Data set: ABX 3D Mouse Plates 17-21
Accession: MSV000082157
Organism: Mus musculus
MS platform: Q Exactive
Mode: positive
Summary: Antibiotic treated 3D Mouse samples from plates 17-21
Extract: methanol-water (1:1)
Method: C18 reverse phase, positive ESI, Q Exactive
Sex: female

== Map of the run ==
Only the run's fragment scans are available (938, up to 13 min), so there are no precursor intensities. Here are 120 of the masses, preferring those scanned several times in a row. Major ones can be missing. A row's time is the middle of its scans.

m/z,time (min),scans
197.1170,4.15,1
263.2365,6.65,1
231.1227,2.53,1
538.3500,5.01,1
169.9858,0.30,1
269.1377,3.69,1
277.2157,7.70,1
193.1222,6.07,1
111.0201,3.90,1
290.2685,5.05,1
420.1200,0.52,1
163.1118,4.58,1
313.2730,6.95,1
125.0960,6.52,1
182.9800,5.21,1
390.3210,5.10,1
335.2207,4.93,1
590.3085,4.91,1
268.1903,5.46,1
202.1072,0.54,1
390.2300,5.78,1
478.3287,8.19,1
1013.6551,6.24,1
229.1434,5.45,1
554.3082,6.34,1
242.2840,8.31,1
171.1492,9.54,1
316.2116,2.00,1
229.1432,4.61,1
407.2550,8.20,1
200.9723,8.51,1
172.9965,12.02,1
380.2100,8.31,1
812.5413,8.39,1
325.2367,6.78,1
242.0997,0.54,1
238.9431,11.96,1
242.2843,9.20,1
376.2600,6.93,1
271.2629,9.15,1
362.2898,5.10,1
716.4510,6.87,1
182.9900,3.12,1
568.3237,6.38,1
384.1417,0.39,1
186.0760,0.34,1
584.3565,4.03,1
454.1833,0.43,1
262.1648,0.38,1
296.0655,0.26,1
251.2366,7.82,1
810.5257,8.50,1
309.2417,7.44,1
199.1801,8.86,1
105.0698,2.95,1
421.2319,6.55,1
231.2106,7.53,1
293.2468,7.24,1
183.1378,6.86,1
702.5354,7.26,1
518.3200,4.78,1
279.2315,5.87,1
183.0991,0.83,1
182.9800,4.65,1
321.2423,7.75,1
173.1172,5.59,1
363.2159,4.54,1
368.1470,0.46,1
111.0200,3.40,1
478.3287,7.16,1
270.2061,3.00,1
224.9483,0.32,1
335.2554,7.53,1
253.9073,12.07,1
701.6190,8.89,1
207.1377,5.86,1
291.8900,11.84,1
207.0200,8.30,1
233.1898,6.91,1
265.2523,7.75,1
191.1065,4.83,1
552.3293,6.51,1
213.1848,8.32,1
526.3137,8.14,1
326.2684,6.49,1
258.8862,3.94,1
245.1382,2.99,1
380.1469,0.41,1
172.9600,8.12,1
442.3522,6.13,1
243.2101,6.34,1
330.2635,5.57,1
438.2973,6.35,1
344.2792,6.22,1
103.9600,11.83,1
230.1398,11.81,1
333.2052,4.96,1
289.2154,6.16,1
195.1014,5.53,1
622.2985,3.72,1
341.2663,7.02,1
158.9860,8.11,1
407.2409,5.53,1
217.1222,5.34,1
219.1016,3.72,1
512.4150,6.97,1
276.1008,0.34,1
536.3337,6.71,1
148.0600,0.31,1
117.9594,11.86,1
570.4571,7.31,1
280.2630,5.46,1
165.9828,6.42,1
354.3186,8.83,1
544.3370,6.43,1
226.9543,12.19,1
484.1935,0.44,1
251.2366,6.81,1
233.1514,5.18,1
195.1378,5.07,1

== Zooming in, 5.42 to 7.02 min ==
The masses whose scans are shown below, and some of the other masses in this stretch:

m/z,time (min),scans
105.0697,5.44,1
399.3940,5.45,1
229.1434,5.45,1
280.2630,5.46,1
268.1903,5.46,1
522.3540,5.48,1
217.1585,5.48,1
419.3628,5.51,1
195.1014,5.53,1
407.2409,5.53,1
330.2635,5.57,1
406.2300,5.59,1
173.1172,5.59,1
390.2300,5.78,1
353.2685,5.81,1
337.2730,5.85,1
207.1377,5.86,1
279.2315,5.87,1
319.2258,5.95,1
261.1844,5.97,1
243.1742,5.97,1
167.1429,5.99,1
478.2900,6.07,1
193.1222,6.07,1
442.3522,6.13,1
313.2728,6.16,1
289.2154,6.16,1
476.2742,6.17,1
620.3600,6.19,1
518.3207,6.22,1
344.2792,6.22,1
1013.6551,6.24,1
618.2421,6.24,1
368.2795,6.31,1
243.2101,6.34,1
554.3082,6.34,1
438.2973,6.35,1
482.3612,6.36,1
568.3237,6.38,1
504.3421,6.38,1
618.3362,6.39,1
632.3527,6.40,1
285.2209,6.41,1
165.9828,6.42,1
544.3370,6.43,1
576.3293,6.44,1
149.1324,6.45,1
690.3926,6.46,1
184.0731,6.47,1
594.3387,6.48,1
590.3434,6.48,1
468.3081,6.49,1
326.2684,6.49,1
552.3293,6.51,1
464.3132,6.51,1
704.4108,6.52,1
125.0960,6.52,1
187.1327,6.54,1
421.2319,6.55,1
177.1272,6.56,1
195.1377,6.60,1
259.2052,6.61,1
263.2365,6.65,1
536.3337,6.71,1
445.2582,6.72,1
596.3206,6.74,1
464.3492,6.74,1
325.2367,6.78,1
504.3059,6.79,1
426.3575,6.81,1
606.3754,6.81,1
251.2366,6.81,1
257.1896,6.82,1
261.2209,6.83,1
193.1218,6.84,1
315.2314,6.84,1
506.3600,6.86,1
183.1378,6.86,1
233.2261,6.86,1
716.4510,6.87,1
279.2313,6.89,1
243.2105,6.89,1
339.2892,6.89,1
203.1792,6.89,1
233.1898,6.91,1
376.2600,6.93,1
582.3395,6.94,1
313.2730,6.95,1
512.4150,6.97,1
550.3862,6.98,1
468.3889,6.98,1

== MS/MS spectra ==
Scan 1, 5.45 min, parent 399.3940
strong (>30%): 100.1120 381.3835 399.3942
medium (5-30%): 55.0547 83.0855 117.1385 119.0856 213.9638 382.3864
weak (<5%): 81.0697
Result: C24H51N2O2+; most likely C24H50N2O2 as [M+H]+. No structure assigned. Likely class: Fatty Acyls.
Fragment ions: 55.0547 C4H7+ | 81.0697 C6H9+ | 83.0855 C6H11+ | 100.1120 C6H14N+ | 117.1385 C6H17N2+ | 119.0856 C9H11+ | 381.3835 C24H49N2O+ (loss of H2O) | 399.3942 C24H51N2O2+ precursor

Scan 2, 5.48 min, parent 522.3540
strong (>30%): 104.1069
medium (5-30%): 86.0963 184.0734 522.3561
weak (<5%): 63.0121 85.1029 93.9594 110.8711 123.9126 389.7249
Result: Ion formula C26H53NO7P+; adduct and structure open. Likely class: Glycerophospholipids.
Fragment ions: 86.0963 C5H12N+ | 104.1069 C5H14NO+ | 184.0734 C5H15NO4P+ | 522.3561 C26H53NO7P+ precursor

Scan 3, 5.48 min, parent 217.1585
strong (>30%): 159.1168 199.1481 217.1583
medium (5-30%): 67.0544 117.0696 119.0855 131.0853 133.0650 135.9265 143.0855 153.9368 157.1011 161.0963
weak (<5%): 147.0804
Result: Ion formula C15H21O+; adduct and structure open.
Fragment ions: 67.0544 C5H7+ | 117.0696 C9H9+ | 119.0855 C9H11+ (loss of C6H10O) | 131.0853 C10H11+ (loss of C5H10O) | 133.0650 C9H9O+ (loss of C6H12) | 143.0855 C11H11+ (loss of C4H10O) | 147.0804 C10H11O+ (loss of C5H10) | 157.1011 C12H13+ (loss of C3H8O) | 159.1168 C12H15+ (loss of C3H6O) | 161.0963 C11H13O+ (loss of C4H8) | 199.1481 C15H19+ (loss of H2O) | 217.1583 C15H21O+ precursor

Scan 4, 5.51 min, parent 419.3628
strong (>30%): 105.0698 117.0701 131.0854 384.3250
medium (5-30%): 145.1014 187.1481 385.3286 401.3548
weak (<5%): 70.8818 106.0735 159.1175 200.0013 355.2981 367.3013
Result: Ion formula C26H47N2O2+; adduct and structure open.
Fragment ions: 105.0698 C8H9+ | 117.0701 C9H9+ | 131.0854 C10H11+ | 145.1014 C11H13+ | 159.1175 C12H15+ | 187.1481 C14H19+ | 355.2981 C25H39O+ | 384.3250 C26H42NO+ (loss of H2O + NH3)

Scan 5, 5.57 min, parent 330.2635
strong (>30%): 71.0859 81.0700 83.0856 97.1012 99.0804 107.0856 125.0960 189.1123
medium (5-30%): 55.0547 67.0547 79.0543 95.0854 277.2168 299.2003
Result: Ion formula C18H36NO4+; adduct and structure open.
Fragment ions: 55.0547 C4H7+ | 67.0547 C5H7+ | 71.0859 C5H11+ | 79.0543 C6H7+ | 81.0700 C6H9+ | 83.0856 C6H11+ | 95.0854 C7H11+ | 97.1012 C7H13+ | 99.0804 C6H11O+ | 107.0856 C8H11+ | 125.0960 C8H13O+ | 189.1123 C9H17O4+ | 277.2168 C18H29O2+ (loss of 2 H2O + NH3)

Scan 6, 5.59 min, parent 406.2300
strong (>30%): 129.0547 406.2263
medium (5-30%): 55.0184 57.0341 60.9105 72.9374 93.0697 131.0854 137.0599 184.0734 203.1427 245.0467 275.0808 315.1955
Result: Fragments with one fitting formula: 137.0599 C8H9O2+, 131.0854 C10H11+, 129.0547 C6H9O3+, 93.0697 C7H9+, 57.0341 C3H5O+, 55.0184 C3H3O+.

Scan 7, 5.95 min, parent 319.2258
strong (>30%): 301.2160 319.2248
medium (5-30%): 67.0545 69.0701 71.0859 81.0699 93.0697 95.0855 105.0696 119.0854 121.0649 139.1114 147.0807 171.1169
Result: Ion formula C20H31O3+; adduct and structure open.
Fragment ions: 67.0545 C5H7+ | 69.0701 C5H9+ | 71.0859 C5H11+ | 81.0699 C6H9+ | 93.0697 C7H9+ | 95.0855 C7H11+ | 105.0696 C8H9+ | 119.0854 C9H11+ | 121.0649 C8H9O+ | 139.1114 C9H15O+ | 147.0807 C10H11O+ | 171.1169 C13H15+ | 301.2160 C20H29O2+ (loss of H2O) | 319.2248 C20H31O3+ precursor

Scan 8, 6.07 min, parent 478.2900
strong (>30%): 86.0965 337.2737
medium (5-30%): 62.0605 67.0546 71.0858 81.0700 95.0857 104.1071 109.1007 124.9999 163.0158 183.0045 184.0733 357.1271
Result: Ion formula probably C23H45NO7P+. Likely class: Glycerophospholipids.
Fragment ions: 62.0605 C2H8NO+ | 67.0546 C5H7+ | 71.0858 C5H11+ | 81.0700 C6H9+ | 86.0965 C5H12N+ | 95.0857 C7H11+ | 104.1071 C5H14NO+ | 109.1007 C8H13+ | 124.9999 C2H6O4P+ | 163.0158 C5H8O4P+ | 183.0045 C4H8O6P+ | 184.0733 C5H15NO4P+ | 337.2737 C21H37O3+

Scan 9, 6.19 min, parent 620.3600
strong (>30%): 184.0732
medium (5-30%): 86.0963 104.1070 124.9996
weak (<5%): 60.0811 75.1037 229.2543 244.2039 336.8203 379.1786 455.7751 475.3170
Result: Fragments with one fitting formula: 104.1070 C5H14NO+, 86.0963 C5H12N+. Commonly read as 104.1070 (choline), though other structures fit.

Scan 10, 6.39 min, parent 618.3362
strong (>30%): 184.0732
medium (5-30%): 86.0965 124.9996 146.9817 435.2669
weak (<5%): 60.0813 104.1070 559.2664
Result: Ion formula C28H54NNaO10P+; adduct and structure open. Likely class: Glycerophospholipids.
Fragment ions: 86.0965 C5H12N+ | 104.1070 C5H14NO+ | 146.9817 C2H5NaO4P+ | 435.2669 C25H40O4P+

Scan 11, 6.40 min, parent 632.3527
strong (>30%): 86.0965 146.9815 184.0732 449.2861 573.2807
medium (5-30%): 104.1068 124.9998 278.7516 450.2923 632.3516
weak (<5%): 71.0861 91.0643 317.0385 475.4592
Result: C29H56NO10P, [M+Na]+: PC 21:1;O2 or an isomer (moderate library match). Belongs to phosphatidylcholine.
Fragment ions: 86.0965 C5H12N+ | 104.1068 C5H14NO+ | 146.9815 C2H5NaO4P+ | 449.2861 C24H42NaO6+ | 573.2807 C26H47NaO10P+ (loss of C3H9N) | 632.3516 C29H56NNaO10P+ precursor

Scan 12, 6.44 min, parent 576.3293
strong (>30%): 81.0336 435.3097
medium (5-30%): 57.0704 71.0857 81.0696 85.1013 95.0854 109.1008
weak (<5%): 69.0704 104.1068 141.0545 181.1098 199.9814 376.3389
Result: Ion formula C28H51NO9P+; adduct and structure open. Likely class: Glycerophospholipids.
Fragment ions: 57.0704 C4H9+ | 69.0704 C5H9+ | 71.0857 C5H11+ | 81.0336 C5H5O+ | 81.0696 C6H9+ | 85.1013 C6H13+ | 95.0854 C7H11+ | 109.1008 C8H13+ | 435.3097 C26H43O5+

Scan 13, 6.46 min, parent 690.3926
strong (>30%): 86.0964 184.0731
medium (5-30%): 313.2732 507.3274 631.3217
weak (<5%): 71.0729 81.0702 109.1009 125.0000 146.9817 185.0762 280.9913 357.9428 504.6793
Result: Ion formula C32H62NNaO11P+; adduct and structure open. Likely class: Glycerophospholipids.
Fragment ions: 86.0964 C5H12N+ | 313.2732 C19H37O3+ | 507.3274 C27H48NaO7+ | 631.3217 C29H53NaO11P+ (loss of C3H9N)

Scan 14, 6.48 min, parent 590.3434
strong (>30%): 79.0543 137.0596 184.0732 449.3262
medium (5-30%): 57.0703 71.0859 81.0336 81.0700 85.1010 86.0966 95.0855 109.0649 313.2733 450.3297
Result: Ion formula C29H53NO9P+; adduct and structure open. Likely class: Glycerophospholipids.
Fragment ions: 57.0703 C4H9+ | 71.0859 C5H11+ | 79.0543 C6H7+ | 81.0336 C5H5O+ | 81.0700 C6H9+ | 85.1010 C6H13+ | 86.0966 C5H12N+ | 95.0855 C7H11+ | 109.0649 C7H9O+ | 137.0596 C8H9O2+ | 184.0732 C5H15NO4P+ | 313.2733 C19H37O3+ | 449.3262 C27H45O5+

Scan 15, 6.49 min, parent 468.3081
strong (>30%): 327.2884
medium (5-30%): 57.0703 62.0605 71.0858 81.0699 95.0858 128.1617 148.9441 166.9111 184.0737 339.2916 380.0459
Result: Ion formula C22H47NO7P+; adduct and structure open. Likely class: Glycerophospholipids.
Fragment ions: 57.0703 C4H9+ | 62.0605 C2H8NO+ | 71.0858 C5H11+ | 81.0699 C6H9+ | 95.0858 C7H11+ | 184.0737 C5H15NO4P+ | 327.2884 C20H39O3+

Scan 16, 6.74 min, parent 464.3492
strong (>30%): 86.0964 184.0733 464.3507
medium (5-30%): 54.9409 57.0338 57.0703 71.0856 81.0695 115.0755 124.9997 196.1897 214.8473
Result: Ion formula probably C24H51NO5P+.
Fragment ions: 57.0338 C3H5O+ | 57.0703 C4H9+ | 71.0856 C5H11+ | 81.0695 C6H9+ | 86.0964 C5H12N+ | 115.0755 C6H11O2+ | 124.9997 C2H6O4P+ | 184.0733 C5H15NO4P+ | 464.3507 C24H51NO5P+ precursor

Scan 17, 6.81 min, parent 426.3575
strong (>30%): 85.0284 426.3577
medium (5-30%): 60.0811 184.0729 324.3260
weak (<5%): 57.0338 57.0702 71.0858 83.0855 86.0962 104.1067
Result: [M+H]+ of CAR 18:1, C25H47NO4 (rule-based lipid annotation). The chain is known only by its carbons and double bonds.
Fragment ions: 60.0811 C3H10N+ | 85.0284 C4H5O2+ | 324.3260 C21H42NO+ | 426.3577 C25H48NO4+ precursor

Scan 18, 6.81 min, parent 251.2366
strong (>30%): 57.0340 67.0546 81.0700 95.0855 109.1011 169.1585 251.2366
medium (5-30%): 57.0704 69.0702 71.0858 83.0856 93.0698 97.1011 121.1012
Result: Ion formula C17H31O+; adduct and structure open. Likely class: Organooxygen compounds.
Fragment ions: 57.0340 C3H5O+ | 57.0704 C4H9+ | 67.0546 C5H7+ | 69.0702 C5H9+ | 71.0858 C5H11+ | 81.0700 C6H9+ | 83.0856 C6H11+ | 93.0698 C7H9+ | 95.0855 C7H11+ | 97.1011 C7H13+ | 109.1011 C8H13+ | 121.1012 C9H13+ | 169.1585 C11H21O+ (loss of C6H10) | 251.2366 C17H31O+ precursor

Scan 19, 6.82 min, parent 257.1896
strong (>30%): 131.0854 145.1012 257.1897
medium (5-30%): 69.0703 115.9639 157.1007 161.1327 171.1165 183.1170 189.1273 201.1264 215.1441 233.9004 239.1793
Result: Ion formula C18H25O+; adduct and structure open.
Fragment ions: 69.0703 C5H9+ | 131.0854 C10H11+ | 145.1012 C11H13+ | 157.1007 C12H13+ | 161.1327 C12H17+ (loss of C6H8O) | 171.1165 C13H15+ (loss of C5H10O) | 183.1170 C14H15+ (loss of C4H10O) | 189.1273 C13H17O+ (loss of C5H8) | 201.1264 C14H17O+ (loss of C4H8) | 239.1793 C18H23+ (loss of H2O) | 257.1897 C18H25O+ precursor

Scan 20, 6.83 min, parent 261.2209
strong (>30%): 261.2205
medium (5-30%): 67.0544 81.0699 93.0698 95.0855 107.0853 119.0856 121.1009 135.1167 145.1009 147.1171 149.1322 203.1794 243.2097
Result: Ion formula C18H29O+; adduct and structure open.
Fragment ions: 67.0544 C5H7+ | 81.0699 C6H9+ | 93.0698 C7H9+ | 95.0855 C7H11+ | 107.0853 C8H11+ | 119.0856 C9H11+ | 121.1009 C9H13+ | 135.1167 C10H15+ | 145.1009 C11H13+ | 147.1171 C11H15+ | 149.1322 C11H17+ | 203.1794 C15H23+ (loss of C3H6O) | 243.2097 C18H27+ (loss of H2O) | 261.2205 C18H29O+ precursor

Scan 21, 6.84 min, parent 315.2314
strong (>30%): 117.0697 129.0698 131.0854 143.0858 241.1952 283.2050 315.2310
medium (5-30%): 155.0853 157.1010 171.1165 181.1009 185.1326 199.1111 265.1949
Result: Mass differences fit CH4O to 283.2050. Fragments with one fitting formula: 171.1165 C13H15+, 157.1010 C12H13+, 155.0853 C12H11+, 143.0858 C11H11+, 131.0854 C10H11+, 129.0698 C10H9+, 117.0697 C9H9+.

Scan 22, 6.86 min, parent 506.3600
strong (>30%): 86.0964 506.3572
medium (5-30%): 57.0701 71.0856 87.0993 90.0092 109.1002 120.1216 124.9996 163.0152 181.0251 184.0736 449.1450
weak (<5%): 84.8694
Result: Ion formula C26H53NO6P+; adduct and structure open. Likely class: Glycerophospholipids.
Fragment ions: 57.0701 C4H9+ | 71.0856 C5H11+ | 86.0964 C5H12N+ | 109.1002 C8H13+ | 124.9996 C2H6O4P+ | 163.0152 C5H8O4P+ | 181.0251 C5H10O5P+ | 184.0736 C5H15NO4P+ | 506.3572 C26H53NO6P+ precursor

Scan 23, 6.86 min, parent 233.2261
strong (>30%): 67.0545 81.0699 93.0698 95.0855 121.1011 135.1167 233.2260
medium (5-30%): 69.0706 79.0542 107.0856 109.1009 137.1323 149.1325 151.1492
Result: Ion formula C17H29+; adduct and structure open.
Fragment ions: 67.0545 C5H7+ | 69.0706 C5H9+ | 79.0542 C6H7+ | 81.0699 C6H9+ | 93.0698 C7H9+ | 95.0855 C7H11+ | 107.0856 C8H11+ | 109.1009 C8H13+ | 121.1011 C9H13+ | 135.1167 C10H15+ (loss of C7H14) | 137.1323 C10H17+ (loss of C7H12) | 149.1325 C11H17+ (loss of C6H12) | 233.2260 C17H29+ precursor

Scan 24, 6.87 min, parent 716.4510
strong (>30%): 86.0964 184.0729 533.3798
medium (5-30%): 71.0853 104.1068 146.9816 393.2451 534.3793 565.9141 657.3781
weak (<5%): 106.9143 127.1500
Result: Mass differences fit C3H9N to 657.3781. Fragments with one fitting formula: 104.1068 C5H14NO+, 86.0964 C5H12N+, 71.0853 C5H11+.

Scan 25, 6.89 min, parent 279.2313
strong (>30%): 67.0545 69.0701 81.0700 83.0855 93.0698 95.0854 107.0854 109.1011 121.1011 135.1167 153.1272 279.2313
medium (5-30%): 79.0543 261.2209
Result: Ion formula C18H31O2+; adduct and structure open. Likely class: Fatty Acyls.
Fragment ions: 67.0545 C5H7+ | 69.0701 C5H9+ | 79.0543 C6H7+ | 81.0700 C6H9+ | 83.0855 C6H11+ | 93.0698 C7H9+ | 95.0854 C7H11+ | 107.0854 C8H11+ | 109.1011 C8H13+ | 121.1011 C9H13+ | 135.1167 C10H15+ | 153.1272 C10H17O+ | 261.2209 C18H29O+ (loss of H2O) | 279.2313 C18H31O2+ precursor

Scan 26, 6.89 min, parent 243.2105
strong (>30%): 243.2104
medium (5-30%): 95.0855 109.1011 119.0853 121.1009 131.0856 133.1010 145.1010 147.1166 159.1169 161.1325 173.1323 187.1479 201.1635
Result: Ion formula C18H27+; adduct and structure open.
Fragment ions: 95.0855 C7H11+ | 109.1011 C8H13+ | 119.0853 C9H11+ | 121.1009 C9H13+ | 131.0856 C10H11+ | 133.1010 C10H13+ | 145.1010 C11H13+ (loss of C7H14) | 147.1166 C11H15+ (loss of C7H12) | 159.1169 C12H15+ (loss of C6H12) | 161.1325 C12H17+ (loss of C6H10) | 173.1323 C13H17+ (loss of C5H10) | 187.1479 C14H19+ (loss of C4H8) | 201.1635 C15H21+ (loss of C3H6) | 243.2104 C18H27+ precursor

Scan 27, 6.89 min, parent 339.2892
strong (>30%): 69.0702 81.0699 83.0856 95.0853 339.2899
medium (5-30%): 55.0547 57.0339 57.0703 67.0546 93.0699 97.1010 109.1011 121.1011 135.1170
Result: C21H39O3+; most likely C21H40O4 as [M+H-H2O]+. No structure assigned.
Fragment ions: 55.0547 C4H7+ | 57.0339 C3H5O+ | 57.0703 C4H9+ | 67.0546 C5H7+ | 69.0702 C5H9+ | 81.0699 C6H9+ | 83.0856 C6H11+ | 93.0699 C7H9+ | 95.0853 C7H11+ | 97.1010 C7H13+ | 109.1011 C8H13+ | 121.1011 C9H13+ | 135.1170 C10H15+ | 339.2899 C21H39O3+ precursor

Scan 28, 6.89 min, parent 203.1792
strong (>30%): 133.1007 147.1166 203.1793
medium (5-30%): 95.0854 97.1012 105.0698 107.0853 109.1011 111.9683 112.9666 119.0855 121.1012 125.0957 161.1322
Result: Ion formula C15H23+; adduct and structure open.
Fragment ions: 95.0854 C7H11+ | 97.1012 C7H13+ | 105.0698 C8H9+ (loss of C7H14) | 107.0853 C8H11+ (loss of C7H12) | 109.1011 C8H13+ (loss of C7H10) | 119.0855 C9H11+ (loss of C6H12) | 121.1012 C9H13+ (loss of C6H10) | 133.1007 C10H13+ (loss of C5H10) | 147.1166 C11H15+ (loss of C4H8) | 161.1322 C12H17+ (loss of C3H6) | 203.1793 C15H23+ precursor

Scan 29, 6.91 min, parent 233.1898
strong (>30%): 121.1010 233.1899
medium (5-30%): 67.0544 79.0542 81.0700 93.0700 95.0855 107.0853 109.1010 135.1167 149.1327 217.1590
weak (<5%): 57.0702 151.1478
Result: Ion formula C16H25O+; adduct and structure open.
Chance of each structure for C16H24O [M+H]+: 0.07 1-(2,6,6-Trimethyl-2-cyclohexen-1-yl)-1,6-heptadien-3-one, C=CCCC(=O)C=CC1C(C)=CCCC1(C)C | 0.05 2,6-ditert-butyl-4-ethenylphenol, C=Cc1cc(C(C)(C)C)c(O)c(C(C)(C)C)c1 | 0.88 other
Fragment ions: 57.0702 C4H9+ | 67.0544 C5H7+ | 79.0542 C6H7+ | 81.0700 C6H9+ | 93.0700 C7H9+ | 95.0855 C7H11+ | 107.0853 C8H11+ | 109.1010 C8H13+ | 121.1010 C9H13+ | 135.1167 C10H15+ (loss of C6H10O) | 149.1327 C11H17+ (loss of C5H8O) | 151.1478 C11H19+ (loss of C5H6O) | 217.1590 C15H21O+ (loss of CH4) | 233.1899 C16H25O+ precursor

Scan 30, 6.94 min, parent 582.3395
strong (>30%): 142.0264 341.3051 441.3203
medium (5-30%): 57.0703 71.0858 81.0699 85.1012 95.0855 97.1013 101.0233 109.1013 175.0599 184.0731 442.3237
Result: Ion formula C27H53NO10P+; adduct and structure open. Likely class: Glycerophospholipids.
Fragment ions: 57.0703 C4H9+ | 71.0858 C5H11+ | 81.0699 C6H9+ | 85.1012 C6H13+ | 95.0855 C7H11+ | 97.1013 C7H13+ | 101.0233 C4H5O3+ | 109.1013 C8H13+ | 142.0264 C2H9NO4P+ | 175.0599 C7H11O5+ | 184.0731 C5H15NO4P+ | 341.3051 C21H41O3+ | 441.3203 C25H45O6+

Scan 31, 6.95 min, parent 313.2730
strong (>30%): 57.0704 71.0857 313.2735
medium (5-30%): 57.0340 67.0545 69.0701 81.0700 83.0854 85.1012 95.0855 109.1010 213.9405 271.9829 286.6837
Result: Ion formula C19H37O3+; adduct and structure open. Likely class: Glycerolipids. Possibly formed in the source.
Fragment ions: 57.0340 C3H5O+ | 57.0704 C4H9+ | 67.0545 C5H7+ | 69.0701 C5H9+ | 71.0857 C5H11+ | 81.0700 C6H9+ | 83.0854 C6H11+ | 85.1012 C6H13+ | 95.0855 C7H11+ | 109.1010 C8H13+ | 313.2735 C19H37O3+ precursor

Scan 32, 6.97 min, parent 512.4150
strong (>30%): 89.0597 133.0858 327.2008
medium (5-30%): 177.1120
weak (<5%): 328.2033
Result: C26H58NO8+; most likely C26H54O8 as [M+NH4]+. No structure assigned. Likely class: Organooxygen compounds.
Fragment ions: 89.0597 C4H9O2+ | 133.0858 C6H13O3+ | 177.1120 C8H17O4+ | 327.2008 C14H31O8+

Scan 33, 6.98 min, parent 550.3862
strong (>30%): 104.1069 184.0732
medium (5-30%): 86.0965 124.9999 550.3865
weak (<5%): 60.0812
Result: Lipid: LPC 20:1 (C28H56NO7P, [M+H]+).
Fragment ions: 60.0812 C3H10N+ | 86.0965 C5H12N+ | 104.1069 C5H14NO+ | 124.9999 C2H6O4P+ | 184.0732 C5H15NO4P+ | 550.3865 C28H57NO7P+ precursor

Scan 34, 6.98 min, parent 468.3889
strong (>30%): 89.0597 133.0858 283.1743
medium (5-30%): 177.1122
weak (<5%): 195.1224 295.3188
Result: C24H54NO7+; most likely C24H50O7 as [M+NH4]+. No structure assigned.
Chance of each structure for C24H50O7 [M+NH4]+: 0.15 Hexaethylene glycol monododecyl ether, CCCCCCCCCCCCOCCOCCOCCOCCOCCOCCO | 0.05 CCCCCCCCCCC(C)OCCOCCOCCOCCOCCOCCO (in silico) | 0.04 CCCCCCCC(CCCC)OCCOCCOCCOCCOCCOCCO | 0.76 other
Fragment ions: 283.1743 C12H27O7+

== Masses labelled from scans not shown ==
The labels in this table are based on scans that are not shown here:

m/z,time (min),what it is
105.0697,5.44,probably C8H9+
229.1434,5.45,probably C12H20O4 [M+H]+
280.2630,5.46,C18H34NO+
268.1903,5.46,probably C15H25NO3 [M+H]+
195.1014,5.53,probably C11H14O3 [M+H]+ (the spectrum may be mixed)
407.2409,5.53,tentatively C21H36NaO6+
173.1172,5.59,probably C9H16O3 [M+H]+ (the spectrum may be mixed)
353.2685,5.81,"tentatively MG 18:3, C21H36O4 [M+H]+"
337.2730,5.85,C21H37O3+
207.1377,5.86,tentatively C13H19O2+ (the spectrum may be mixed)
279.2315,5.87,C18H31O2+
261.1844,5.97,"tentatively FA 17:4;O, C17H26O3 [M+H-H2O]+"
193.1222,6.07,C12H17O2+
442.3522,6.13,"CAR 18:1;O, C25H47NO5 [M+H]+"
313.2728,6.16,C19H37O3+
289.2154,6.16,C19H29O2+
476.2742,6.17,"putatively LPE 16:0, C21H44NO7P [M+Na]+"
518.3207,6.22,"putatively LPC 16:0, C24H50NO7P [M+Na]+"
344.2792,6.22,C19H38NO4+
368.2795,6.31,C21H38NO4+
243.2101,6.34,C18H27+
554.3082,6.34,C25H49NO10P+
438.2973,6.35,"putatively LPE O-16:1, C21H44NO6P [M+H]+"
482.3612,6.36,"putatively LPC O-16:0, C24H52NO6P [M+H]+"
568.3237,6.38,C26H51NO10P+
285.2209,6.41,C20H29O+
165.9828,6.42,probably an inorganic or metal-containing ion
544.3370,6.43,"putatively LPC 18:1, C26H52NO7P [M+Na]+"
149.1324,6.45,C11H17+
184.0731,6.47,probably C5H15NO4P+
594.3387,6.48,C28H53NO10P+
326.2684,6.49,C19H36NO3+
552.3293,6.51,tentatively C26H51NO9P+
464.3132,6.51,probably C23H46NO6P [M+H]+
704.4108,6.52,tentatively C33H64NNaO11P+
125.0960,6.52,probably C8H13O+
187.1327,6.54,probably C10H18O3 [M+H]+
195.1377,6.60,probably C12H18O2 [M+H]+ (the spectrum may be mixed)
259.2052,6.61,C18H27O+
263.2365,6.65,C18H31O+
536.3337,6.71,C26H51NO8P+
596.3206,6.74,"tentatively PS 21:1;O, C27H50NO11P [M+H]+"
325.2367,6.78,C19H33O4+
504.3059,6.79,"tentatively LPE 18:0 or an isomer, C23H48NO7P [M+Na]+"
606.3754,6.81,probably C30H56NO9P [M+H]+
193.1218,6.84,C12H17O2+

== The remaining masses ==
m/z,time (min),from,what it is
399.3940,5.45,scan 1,probably C24H50N2O2 [M+H]+
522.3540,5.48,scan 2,C26H53NO7P+
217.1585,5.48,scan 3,C15H21O+
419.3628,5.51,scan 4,C26H47N2O2+
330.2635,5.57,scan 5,C18H36NO4+
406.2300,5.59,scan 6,unknown
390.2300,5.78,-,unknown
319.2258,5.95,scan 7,C20H31O3+
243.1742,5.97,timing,probably [M+H-2H2O]+ of the molecule that gives 261.1844 (tentatively FA 17:4;O)
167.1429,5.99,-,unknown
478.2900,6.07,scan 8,tentatively C23H45NO7P+
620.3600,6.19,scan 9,unknown
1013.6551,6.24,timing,probably [2M+Na]+ of the molecule that gives 518.3207 (putatively LPC 16:0)
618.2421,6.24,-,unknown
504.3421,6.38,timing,probably [M+Na]+ of the molecule that gives 482.3612 (putatively LPC O-16:0)
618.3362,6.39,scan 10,C28H54NNaO10P+
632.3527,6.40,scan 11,"tentatively PC 21:1;O2 or an isomer, C29H56NO10P [M+Na]+"
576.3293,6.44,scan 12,C28H51NO9P+
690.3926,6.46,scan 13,C32H62NNaO11P+
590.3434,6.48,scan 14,C29H53NO9P+
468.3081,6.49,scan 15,C22H47NO7P+
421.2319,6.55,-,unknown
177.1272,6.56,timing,probably [M+H-H2O]+ of the molecule that gives 195.1377 (C12H18O2)
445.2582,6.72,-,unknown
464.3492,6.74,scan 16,tentatively C24H51NO5P+
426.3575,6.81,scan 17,"CAR 18:1, C25H47NO4 [M+H]+"
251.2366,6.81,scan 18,C17H31O+
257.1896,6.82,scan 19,C18H25O+
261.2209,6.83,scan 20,C18H29O+
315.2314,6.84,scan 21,unknown
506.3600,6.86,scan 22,C26H53NO6P+
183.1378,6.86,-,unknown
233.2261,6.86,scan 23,C17H29+
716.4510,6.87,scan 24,unknown
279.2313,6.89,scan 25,C18H31O2+
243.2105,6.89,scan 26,C18H27+
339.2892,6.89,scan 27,probably C21H40O4 [M+H-H2O]+
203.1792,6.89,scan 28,C15H23+
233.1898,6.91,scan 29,C16H25O+
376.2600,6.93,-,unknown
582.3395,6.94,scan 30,C27H53NO10P+
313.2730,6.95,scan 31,C19H37O3+
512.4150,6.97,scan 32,"probably C26H54O8 [M+NH4]+, in a PEG-type series, so probably a contaminant"
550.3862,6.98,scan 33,"LPC 20:1, C28H56NO7P [M+H]+"
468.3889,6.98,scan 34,"probably C24H50O7 [M+NH4]+, in a PEG-type series, so probably a contaminant"

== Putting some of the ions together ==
- At 5.97 min, 2 masses probably come from one molecule, tentatively FA 17:4;O (C17H26O3): 261.1844 [M+H-H2O]+ and 243.1742 [M+H-2H2O]+.
- At 6.22 min, 2 masses probably come from one molecule, putatively LPC 16:0 (C24H50NO7P): 518.3207 [M+Na]+ and 1013.6551 [2M+Na]+.
- At 6.36 min, 2 masses probably come from one molecule, putatively LPC O-16:0 (C24H52NO6P): 482.3612 [M+H]+ and 504.3421 [M+Na]+.
- At 6.60 min, 2 masses probably come from one molecule, C12H18O2: 195.1377 [M+H]+ and 177.1272 [M+H-H2O]+.